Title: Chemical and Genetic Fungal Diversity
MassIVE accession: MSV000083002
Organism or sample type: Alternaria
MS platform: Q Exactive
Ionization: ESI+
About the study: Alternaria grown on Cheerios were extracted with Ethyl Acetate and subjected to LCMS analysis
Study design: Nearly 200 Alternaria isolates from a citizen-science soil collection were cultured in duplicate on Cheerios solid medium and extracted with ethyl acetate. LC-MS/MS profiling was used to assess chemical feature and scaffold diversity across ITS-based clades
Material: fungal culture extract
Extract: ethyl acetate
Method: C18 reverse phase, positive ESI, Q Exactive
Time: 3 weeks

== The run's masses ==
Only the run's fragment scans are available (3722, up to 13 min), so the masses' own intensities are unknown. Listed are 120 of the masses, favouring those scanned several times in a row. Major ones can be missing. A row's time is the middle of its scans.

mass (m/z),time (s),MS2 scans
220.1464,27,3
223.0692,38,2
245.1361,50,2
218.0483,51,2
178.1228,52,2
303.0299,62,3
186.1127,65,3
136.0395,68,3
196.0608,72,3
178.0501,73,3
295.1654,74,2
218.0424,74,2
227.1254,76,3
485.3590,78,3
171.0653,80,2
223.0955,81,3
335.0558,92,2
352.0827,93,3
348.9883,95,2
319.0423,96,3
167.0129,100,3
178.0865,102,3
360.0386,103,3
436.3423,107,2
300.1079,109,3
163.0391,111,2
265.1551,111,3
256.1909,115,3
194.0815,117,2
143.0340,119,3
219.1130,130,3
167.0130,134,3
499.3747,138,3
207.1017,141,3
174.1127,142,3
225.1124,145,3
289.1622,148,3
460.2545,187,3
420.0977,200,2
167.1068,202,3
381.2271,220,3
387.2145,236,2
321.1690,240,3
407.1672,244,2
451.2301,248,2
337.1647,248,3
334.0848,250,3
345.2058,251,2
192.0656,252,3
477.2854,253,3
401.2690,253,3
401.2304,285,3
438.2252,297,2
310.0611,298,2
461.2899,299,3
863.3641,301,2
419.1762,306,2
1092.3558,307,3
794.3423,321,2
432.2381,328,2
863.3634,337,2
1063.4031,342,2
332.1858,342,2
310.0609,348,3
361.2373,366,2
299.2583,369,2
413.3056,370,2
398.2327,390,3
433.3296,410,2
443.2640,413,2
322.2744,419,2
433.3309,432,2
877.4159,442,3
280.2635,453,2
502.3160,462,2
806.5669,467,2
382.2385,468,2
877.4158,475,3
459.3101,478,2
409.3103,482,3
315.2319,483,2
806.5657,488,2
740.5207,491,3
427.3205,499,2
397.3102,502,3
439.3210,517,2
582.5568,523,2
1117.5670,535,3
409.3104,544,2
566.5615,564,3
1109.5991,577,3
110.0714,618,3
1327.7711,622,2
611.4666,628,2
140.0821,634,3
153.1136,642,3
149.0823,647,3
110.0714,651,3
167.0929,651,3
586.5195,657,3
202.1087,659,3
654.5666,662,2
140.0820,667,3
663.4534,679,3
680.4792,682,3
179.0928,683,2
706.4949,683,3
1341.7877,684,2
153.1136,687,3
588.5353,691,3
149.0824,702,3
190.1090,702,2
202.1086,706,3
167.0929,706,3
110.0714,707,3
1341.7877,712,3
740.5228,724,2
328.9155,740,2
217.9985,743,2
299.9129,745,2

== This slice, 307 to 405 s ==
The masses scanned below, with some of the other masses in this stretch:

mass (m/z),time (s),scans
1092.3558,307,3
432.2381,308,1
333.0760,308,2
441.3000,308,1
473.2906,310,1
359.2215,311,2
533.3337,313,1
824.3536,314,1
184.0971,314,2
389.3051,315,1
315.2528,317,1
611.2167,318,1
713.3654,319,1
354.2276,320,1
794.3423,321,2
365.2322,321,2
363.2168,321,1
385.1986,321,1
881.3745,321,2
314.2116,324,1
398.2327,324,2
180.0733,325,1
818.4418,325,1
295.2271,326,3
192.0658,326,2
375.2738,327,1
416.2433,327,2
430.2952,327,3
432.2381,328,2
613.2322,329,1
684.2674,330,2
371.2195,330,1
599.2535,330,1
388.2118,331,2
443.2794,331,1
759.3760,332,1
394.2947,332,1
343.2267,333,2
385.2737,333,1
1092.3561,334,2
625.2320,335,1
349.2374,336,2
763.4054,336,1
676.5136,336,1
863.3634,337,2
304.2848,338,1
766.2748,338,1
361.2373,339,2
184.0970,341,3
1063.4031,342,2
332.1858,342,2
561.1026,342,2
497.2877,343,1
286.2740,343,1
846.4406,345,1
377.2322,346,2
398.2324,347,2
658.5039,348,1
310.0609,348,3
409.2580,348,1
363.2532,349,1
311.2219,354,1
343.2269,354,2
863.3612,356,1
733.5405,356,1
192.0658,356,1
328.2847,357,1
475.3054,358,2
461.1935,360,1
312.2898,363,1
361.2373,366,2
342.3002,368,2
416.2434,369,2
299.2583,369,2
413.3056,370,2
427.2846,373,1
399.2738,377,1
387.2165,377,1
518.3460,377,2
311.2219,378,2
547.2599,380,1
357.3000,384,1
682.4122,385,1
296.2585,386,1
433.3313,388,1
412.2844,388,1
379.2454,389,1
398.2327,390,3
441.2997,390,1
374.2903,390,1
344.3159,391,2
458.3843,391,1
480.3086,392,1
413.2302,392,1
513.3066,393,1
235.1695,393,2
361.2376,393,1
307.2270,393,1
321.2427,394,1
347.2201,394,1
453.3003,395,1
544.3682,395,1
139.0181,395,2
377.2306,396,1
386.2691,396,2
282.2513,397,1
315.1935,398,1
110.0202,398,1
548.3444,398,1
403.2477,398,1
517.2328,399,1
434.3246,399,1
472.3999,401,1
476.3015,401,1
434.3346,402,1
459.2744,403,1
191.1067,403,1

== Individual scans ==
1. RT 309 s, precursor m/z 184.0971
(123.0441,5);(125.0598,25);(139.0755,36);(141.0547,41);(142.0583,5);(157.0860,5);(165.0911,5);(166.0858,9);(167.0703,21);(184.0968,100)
C9H14NO3+; most likely C9H13NO3 as [M+H]+. No structure assigned.
Ranked candidates for C9H13NO3 [M+H]+:
- 3-Aipta, CC(=O)C1=C(O)C(C(C)C)NC1=O, p=19%
- not listed, p=81%

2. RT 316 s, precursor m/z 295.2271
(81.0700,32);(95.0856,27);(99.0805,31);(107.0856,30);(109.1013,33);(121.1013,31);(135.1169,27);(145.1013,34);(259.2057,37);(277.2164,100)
C18H30O3, [M+H]+: FA 18:3;O or an isomer (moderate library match). (fatty acid)

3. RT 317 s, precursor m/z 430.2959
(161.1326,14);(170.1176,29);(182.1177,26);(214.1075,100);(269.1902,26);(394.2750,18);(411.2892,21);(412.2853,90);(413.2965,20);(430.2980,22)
Neutral losses: H2O (water) to 412.2853. C26H39NO4, [M+H]+: CCC(C)c1c(O)c(C(=O)C2C3C(C)CC(C)CC3C=CC2C2(C)OC2C)c(O)n1C or an isomer (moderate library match).

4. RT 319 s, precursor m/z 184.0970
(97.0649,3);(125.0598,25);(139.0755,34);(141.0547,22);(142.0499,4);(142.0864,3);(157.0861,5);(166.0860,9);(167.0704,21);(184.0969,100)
Assigned ions: 167.0704 C9H11O3+, 141.0547 C7H9O3+, 139.0755 C8H11O2+, 125.0598 C7H9O2+. C9H14NO3+; most likely C9H13NO3 as [M+H]+. No structure assigned.
Ranked candidates for C9H13NO3 [M+H]+:
- 3-Aipta, CC(=O)C1=C(O)C(C(C)C)NC1=O, p=20%
- not listed, p=80%

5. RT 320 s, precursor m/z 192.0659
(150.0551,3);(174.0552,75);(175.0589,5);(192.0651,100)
Composition C10H10NO3+; not identified further.

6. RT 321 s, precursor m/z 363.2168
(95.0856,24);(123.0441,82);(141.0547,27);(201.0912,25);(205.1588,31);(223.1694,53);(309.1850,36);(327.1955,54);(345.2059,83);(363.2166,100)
Assigned product ions: 345.2059 C21H29O4+, 327.1955 C21H27O3+, 123.0441 C7H7O2+. Composition C21H31O5+; not identified further. Class: Prenol lipids.

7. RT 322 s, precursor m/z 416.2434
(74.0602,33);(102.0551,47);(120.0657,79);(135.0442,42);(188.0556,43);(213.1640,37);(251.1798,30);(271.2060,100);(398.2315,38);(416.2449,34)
Composition C24H34NO5+; not identified further.

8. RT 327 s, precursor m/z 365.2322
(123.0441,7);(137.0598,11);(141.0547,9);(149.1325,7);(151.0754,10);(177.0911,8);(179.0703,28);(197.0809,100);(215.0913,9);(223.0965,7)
Fragment formulas: 215.0913 C10H15O5+, 197.0809 C10H13O4+, 179.0703 C10H11O3+, 151.0754 C9H11O2+, 141.0547 C7H9O3+, 137.0598 C8H9O2+. Composition C21H33O5+; not identified further.

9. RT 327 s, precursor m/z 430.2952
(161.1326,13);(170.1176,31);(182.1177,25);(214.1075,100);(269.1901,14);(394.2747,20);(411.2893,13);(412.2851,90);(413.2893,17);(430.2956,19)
Level 3: C26H39NO4 | [M+H]+ | CCC(C)c1c(O)c(C(=O)C2C3C(C)CC(C)CC3C=CC2C2(C)OC2C)c(O)n1C or isomer

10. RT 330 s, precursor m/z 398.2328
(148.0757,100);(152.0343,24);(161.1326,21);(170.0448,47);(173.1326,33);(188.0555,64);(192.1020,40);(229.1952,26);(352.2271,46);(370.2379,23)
Fragments: 352.2271 C23H30NO2+, 229.1952 C17H25+, 192.1020 C11H14NO2+, 173.1326 C13H17+, 170.0448 C7H8NO4+, 148.0757 C9H10NO+. C24H32NO4+; most likely C24H31NO4 as [M+H]+. No structure assigned.

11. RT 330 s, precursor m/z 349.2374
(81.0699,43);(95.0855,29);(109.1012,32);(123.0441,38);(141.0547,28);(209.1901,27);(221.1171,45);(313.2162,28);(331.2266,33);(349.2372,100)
Assigned product ions: 221.1171 C13H17O3+, 81.0699 C6H9+. Composition C21H33O4+; not identified further. Class: Prenol lipids.

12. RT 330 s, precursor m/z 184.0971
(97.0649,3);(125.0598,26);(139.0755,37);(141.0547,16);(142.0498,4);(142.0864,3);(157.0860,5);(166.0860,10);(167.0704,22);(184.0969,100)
C9H14NO3+; most likely C9H13NO3 as [M+H]+. No structure assigned.
Ranked candidates for C9H13NO3 [M+H]+:
- 3-Aipta, CC(=O)C1=C(O)C(C(C)C)NC1=O, p=20%
- not listed, p=80%

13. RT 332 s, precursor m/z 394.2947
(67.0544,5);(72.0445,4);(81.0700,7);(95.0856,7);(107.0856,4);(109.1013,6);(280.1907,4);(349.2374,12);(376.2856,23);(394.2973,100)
Fragments: 376.2856 C23H38NO3+, 349.2374 C21H33O4+, 109.1013 C8H13+, 95.0856 C7H11+, 81.0700 C6H9+, 67.0544 C5H7+. Composition C23H40NO4+; not identified further.

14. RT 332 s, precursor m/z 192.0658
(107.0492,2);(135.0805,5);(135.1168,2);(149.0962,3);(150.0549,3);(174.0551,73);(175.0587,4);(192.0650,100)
Composition C10H10NO3+; not identified further.

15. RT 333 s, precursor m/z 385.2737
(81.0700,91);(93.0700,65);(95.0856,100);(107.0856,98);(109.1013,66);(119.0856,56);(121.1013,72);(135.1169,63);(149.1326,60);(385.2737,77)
Composition C25H37O3+; not identified further.

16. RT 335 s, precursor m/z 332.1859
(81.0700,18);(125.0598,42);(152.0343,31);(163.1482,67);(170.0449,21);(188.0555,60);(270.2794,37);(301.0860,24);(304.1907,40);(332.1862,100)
Composition C19H26NO4+; not identified further.

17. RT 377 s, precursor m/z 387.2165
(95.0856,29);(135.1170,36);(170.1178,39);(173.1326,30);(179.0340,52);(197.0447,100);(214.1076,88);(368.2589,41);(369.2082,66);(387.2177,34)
Composition C23H31O5+; not identified further.

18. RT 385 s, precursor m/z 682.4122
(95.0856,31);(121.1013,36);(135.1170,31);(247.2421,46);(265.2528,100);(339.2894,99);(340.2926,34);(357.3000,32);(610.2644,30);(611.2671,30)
Small ions: 135.1170 C10H15+, 95.0856 C7H11+. No confident formula. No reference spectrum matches.

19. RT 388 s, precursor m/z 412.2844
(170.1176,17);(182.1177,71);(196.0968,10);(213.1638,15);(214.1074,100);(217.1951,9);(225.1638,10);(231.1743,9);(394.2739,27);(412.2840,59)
Precursor loses H2O to 394.2739. Fragment formulas: 394.2739 C26H36NO2+, 213.1638 C16H21+, 182.1177 C10H16NO2+, 170.1176 C9H16NO2+. Composition C26H38NO3+; not identified further. Class: Prenol lipids.

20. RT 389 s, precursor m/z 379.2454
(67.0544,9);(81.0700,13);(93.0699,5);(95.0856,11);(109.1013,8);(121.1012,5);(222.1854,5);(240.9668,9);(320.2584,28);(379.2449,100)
Ion formula probably C20H36NaO5+. This scan alone may not settle the call.

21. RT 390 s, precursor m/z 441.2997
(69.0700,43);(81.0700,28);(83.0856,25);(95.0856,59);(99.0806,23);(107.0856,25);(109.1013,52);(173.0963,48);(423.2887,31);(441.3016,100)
Precursor loses H2O to 423.2887. C28H41O4+; most likely C28H40O4 as [M+H]+. No structure assigned. Class: Steroids and steroid derivatives.

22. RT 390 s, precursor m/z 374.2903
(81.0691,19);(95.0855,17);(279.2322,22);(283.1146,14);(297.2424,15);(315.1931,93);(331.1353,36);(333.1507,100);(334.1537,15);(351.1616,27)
Fragments: 279.2322 C18H31O2+, 95.0855 C7H11+, 81.0691 C6H9+. C20H40NO5+; most likely C20H36O5 as [M+NH4]+. No structure assigned. Much of the strong signal is not assigned to this ion.

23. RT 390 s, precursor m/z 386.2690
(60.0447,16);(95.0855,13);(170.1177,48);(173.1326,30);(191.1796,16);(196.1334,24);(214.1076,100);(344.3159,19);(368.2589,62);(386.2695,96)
Precursor loses H2O to 368.2589. Assigned product ions: 368.2589 C24H34NO2+, 170.1177 C9H16NO2+. C24H36NO3+; most likely C24H35NO3 as [M+H]+. No structure assigned.

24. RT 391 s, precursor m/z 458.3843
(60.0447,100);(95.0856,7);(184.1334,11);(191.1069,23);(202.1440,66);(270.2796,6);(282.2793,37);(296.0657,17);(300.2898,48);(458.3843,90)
Tentatively the lipid Cer 26:0;O5 (C26H53NO6, [M+H-H2O]+).

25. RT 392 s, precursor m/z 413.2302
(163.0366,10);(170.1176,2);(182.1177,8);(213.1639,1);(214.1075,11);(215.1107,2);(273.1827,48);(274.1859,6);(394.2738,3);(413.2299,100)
Assigned product ions: 273.1827 C16H26NaO2+, 163.0366 C7H8NaO3+. Tentatively Tricycloalternarene D, CC(=O)COC(C)CCCC(C)C1=CCC2(C)OC3=C(CC12)C(=O)C(O)CC3 or a related isomer (C23H34O5, [M+Na]+).
Ranked candidates for C23H34O5 [M+Na]+:
- Tricycloalternarene D, CC(=O)COC(C)CCCC(C)C1=CCC2(C)OC3=C(CC12)C(=O)C(O)CC3, p=42%
- CC(=O)OCC(C)CCCC(C)C1=CCC2(C)OC3=C(CC12)C(=O)C(O)CC3, p=10%
- not listed, p=48%

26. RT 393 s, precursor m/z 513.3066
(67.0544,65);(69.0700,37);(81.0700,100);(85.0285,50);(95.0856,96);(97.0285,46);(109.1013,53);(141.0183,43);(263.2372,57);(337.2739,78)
Precursor loses C6H8O6 to 337.2739. Small ions: 109.1013 C8H13+, 95.0856 C7H11+, 85.0285 C4H5O2+, 81.0700 C6H9+, 67.0544 C5H7+. Candidate ion formulas, none certain: C27H45O9+ 0.75. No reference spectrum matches.

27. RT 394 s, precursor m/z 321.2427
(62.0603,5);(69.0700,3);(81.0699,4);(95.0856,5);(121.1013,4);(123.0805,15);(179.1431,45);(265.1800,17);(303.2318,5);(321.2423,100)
Precursor loses H2O to 303.2318, C4H8 to 265.1800. Tentatively the lipid FA 20:4;O (C20H32O3, [M+H]+).

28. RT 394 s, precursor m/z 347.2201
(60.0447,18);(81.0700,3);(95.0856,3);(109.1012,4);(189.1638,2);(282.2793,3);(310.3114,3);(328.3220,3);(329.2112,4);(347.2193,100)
Ion formula probably C19H32NaO4+. Another ion of the same compound would help confirm this.

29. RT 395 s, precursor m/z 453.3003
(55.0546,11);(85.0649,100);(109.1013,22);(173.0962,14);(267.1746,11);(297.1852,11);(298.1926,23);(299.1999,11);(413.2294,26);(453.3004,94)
Ion formula probably C29H41O4+.

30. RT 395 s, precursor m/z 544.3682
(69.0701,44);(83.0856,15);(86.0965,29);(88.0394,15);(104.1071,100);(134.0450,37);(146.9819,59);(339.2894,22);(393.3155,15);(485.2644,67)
Ion formula probably C25H54NO11+. The call may need more than this one scan.

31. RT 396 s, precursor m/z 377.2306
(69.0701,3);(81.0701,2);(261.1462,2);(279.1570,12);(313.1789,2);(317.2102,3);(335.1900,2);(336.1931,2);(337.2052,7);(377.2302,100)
Precursor loses C2H4O2 to 317.2102. C20H34NaO5+; most likely C20H34O5 as [M+Na]+. No structure assigned.
Ranked candidates for C20H34O5 [M+Na]+:
- CCC1OC(=O)C(C)=CC(C)C(O)C(C)CCC(=O)C(C)C(O)C1C, p=7%
- CCC1OC(=O)C(C)C(O)C(C)C(O)C(C)CCC(=O)C(C)=CC1C, p=6%
- not listed, p=87%

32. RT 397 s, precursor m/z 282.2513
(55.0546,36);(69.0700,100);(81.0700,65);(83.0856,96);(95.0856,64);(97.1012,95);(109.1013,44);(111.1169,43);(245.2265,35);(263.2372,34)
Ion formula probably C18H33O2+. What was isolated is the M+1 isotope of that ion.

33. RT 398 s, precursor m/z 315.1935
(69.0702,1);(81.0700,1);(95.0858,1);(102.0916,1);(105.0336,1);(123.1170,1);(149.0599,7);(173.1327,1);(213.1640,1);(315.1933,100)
C18H28NaO3+; most likely C18H28O3 as [M+Na]+. No structure assigned.

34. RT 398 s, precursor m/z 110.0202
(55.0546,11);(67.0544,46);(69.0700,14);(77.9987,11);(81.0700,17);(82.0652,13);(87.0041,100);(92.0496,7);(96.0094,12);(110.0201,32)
No confident formula. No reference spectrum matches.

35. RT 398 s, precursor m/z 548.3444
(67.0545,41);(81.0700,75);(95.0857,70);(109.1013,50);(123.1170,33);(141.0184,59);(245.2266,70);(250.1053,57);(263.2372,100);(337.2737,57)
Ion formula probably C24H54NO10S+. This scan alone may not settle the call.
Ranked candidates for C24H50O10S [M+NH4]+:
- CCCCCCCCCCCCOCCOCCOCCOCCOCCOCCOS(=O)(=O)O, p=41%
- not listed, p=59%

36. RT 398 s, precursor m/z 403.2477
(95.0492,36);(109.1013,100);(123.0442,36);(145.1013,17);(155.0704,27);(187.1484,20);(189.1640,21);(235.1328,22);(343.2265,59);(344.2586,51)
Precursor loses C2H4O2 to 343.2265. Fragments: 343.2265 C22H31O3+, 123.0442 C7H7O2+, 109.1013 C8H13+, 95.0492 C6H7O+. C24H35O5+; most likely C24H34O5 as [M+H]+. No structure assigned. Class: Prenol lipids.

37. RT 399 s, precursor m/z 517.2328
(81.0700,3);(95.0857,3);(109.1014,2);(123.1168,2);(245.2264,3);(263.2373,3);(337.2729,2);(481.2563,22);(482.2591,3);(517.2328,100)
Precursor loses HCl to 481.2563. C27H39ClNaO6+; most likely C27H39ClO6 as [M+Na]+. No structure assigned. This scan alone may not settle the call.

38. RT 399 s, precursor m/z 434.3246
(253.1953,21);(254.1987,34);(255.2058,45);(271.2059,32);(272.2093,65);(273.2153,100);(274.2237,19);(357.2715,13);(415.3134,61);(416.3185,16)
No confident formula. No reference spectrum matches.

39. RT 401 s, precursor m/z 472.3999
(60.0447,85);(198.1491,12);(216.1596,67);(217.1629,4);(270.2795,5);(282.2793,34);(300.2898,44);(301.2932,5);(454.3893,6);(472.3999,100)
Tentatively the lipid Cer 27:1;O4 (C27H53NO5, [M+H]+).

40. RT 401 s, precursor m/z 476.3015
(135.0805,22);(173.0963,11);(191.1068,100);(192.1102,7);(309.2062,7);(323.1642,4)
Likely CCCCOCCOCC(O)COc1ccc(C(C)(C)c2ccc(OCC3CO3)cc2)cc1 (C27H38O6, [M+NH4]+). Class: Benzene and substituted derivatives.
Ranked candidates for C27H38O6 [M+NH4]+:
- CCCCOCCOCC(O)COc1ccc(C(C)(C)c2ccc(OCC3CO3)cc2)cc1, p=78%
- not listed, p=22%

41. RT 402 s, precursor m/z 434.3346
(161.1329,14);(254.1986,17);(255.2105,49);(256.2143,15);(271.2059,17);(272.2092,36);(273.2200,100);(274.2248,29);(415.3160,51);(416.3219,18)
Small ions: 161.1329 C12H17+. No confident formula. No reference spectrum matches.

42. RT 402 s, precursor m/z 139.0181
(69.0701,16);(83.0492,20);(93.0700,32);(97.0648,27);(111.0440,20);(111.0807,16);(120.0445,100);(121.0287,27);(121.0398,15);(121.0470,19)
Reads as calcium adduct ion (CaC4H7N2O+). This scan alone may not settle the call.

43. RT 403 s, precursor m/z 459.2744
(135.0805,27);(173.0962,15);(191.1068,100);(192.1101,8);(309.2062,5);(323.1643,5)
Comes out with scan 40, and together they fit one molecule, C27H38O6, as [M+NH4]+ there and [M+H]+ here. Fragment formulas: 191.1068 C12H15O2+, 135.0805 C9H11O+. Likely CCCCOCCOCC(O)COc1ccc(C(C)(C)c2ccc(OCC3CO3)cc2)cc1 (C27H38O6, [M+H]+). Class: Benzene and substituted derivatives.
Ranked candidates for C27H38O6 [M+H]+:
- CCCCOCCOCC(O)COc1ccc(C(C)(C)c2ccc(OCC3CO3)cc2)cc1, p=71%
- not listed, p=29%

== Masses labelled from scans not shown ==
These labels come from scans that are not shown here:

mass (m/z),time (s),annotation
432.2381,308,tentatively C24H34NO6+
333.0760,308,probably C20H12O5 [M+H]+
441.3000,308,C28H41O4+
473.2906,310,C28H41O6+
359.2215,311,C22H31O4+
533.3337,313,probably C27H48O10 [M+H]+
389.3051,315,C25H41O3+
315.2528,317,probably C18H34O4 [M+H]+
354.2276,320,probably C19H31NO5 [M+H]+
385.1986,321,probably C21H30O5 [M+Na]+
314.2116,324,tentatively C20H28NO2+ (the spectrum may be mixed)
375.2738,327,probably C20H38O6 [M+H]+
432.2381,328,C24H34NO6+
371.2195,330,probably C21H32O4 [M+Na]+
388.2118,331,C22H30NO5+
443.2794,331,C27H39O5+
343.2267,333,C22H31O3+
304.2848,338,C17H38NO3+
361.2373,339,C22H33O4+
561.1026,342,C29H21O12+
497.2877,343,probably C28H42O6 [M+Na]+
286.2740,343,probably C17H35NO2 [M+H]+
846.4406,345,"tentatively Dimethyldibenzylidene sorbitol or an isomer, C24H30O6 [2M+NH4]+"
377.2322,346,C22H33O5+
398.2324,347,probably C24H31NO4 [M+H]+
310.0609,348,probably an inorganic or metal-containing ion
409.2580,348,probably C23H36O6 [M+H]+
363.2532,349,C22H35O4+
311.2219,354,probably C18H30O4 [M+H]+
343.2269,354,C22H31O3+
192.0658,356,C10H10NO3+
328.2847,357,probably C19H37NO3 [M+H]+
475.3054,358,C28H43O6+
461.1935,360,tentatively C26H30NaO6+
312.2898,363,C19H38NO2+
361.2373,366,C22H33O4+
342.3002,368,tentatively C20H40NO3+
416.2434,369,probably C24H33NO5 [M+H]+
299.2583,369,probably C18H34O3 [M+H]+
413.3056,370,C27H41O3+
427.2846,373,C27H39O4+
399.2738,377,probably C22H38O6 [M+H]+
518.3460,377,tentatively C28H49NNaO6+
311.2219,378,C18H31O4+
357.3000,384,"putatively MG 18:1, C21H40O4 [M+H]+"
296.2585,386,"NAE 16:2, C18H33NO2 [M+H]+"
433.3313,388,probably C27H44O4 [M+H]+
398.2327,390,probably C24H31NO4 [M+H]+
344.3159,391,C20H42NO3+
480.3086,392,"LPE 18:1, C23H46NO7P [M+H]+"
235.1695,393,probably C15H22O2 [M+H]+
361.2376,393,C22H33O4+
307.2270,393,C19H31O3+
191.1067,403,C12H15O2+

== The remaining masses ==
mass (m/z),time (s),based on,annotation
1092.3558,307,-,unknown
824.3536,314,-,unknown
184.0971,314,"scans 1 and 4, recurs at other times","probably C9H13NO3 [M+H]+ (perhaps background, or a peak's tail)"
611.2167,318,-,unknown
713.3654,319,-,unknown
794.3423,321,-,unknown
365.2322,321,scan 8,C21H33O5+
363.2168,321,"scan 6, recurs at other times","C21H31O5+ (perhaps background, or a peak's tail)"
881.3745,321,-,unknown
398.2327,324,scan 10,probably C24H31NO4 [M+H]+
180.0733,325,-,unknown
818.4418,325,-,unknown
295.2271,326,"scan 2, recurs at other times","tentatively FA 18:3;O or an isomer, C18H30O3 [M+H]+ (perhaps background, or a peak's tail)"
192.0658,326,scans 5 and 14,C10H10NO3+
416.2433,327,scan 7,C24H34NO5+
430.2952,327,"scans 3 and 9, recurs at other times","tentatively CCC(C)c1c(O)c(C(=O)C2C3C(C)CC(C)CC3C=CC2C2(C)OC2C)c(O)n1C or an isomer, C26H39NO4 [M+H]+ (perhaps background, or a peak's tail)"
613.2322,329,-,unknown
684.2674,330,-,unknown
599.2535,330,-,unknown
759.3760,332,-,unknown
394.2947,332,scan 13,C23H40NO4+
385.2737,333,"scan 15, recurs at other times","C25H37O3+ (perhaps background, or a peak's tail)"
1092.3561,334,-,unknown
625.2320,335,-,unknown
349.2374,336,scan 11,C21H33O4+
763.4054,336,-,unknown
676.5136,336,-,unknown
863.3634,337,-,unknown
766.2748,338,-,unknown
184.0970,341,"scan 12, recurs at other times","probably C9H13NO3 [M+H]+ (perhaps background, or a peak's tail)"
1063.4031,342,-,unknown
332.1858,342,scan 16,C19H26NO4+
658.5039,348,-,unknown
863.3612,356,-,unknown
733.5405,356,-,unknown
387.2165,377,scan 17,C23H31O5+
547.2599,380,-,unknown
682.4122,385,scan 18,unknown
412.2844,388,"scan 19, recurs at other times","C26H38NO3+ (perhaps background, or a peak's tail)"
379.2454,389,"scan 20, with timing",probably [M+Na]+ of the molecule that gives 374.2903 (C20H36O5)
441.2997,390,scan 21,probably C28H40O4 [M+H]+
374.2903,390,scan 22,probably C20H36O5 [M+NH4]+ (the spectrum may be mixed)
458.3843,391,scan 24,"tentatively Cer 26:0;O5, C26H53NO6 [M+H-H2O]+"
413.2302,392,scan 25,"tentatively Tricycloalternarene D or an isomer, C23H34O5 [M+Na]+"
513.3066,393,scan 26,unknown
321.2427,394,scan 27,"tentatively FA 20:4;O, C20H32O3 [M+H]+"
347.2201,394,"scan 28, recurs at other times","tentatively C19H32NaO4+ (perhaps background, or a peak's tail)"
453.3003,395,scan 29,tentatively C29H41O4+
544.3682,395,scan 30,tentatively C25H54NO11+
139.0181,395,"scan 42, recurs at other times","probably a calcium adduct ion (perhaps background, or a peak's tail)"
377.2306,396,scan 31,probably C20H34O5 [M+Na]+
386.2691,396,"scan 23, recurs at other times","probably C24H35NO3 [M+H]+ (perhaps background, or a peak's tail)"
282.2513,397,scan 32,perhaps an isotope peak of C18H33O2+
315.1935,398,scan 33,probably C18H28O3 [M+Na]+
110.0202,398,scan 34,unknown
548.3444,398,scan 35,tentatively C24H54NO10S+
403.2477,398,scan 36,probably C24H34O5 [M+H]+
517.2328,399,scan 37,probably C27H39ClO6 [M+Na]+
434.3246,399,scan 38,unknown
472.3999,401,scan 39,"tentatively Cer 27:1;O4, C27H53NO5 [M+H]+"
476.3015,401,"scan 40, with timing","probably [M+NH4]+ of the molecule that gives 459.2744 (C27H38O6), usually a lab contaminant"
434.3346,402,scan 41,unknown
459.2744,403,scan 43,"likely CCCCOCCOCC(O)COc1ccc(C(C)(C)c2ccc(OCC3CO3)cc2)cc1, C27H38O6 [M+H]+, usually a lab contaminant"

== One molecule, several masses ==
- At 390 s, 2 masses probably come from one molecule, C20H36O5: 374.2903 [M+NH4]+ and 379.2454 [M+Na]+.
- At 403 s, 2 masses probably come from one molecule, likely CCCCOCCOCC(O)COc1ccc(C(C)(C)c2ccc(OCC3CO3)cc2)cc1 (C27H38O6), usually a lab contaminant: 459.2744 [M+H]+ and 476.3015 [M+NH4]+.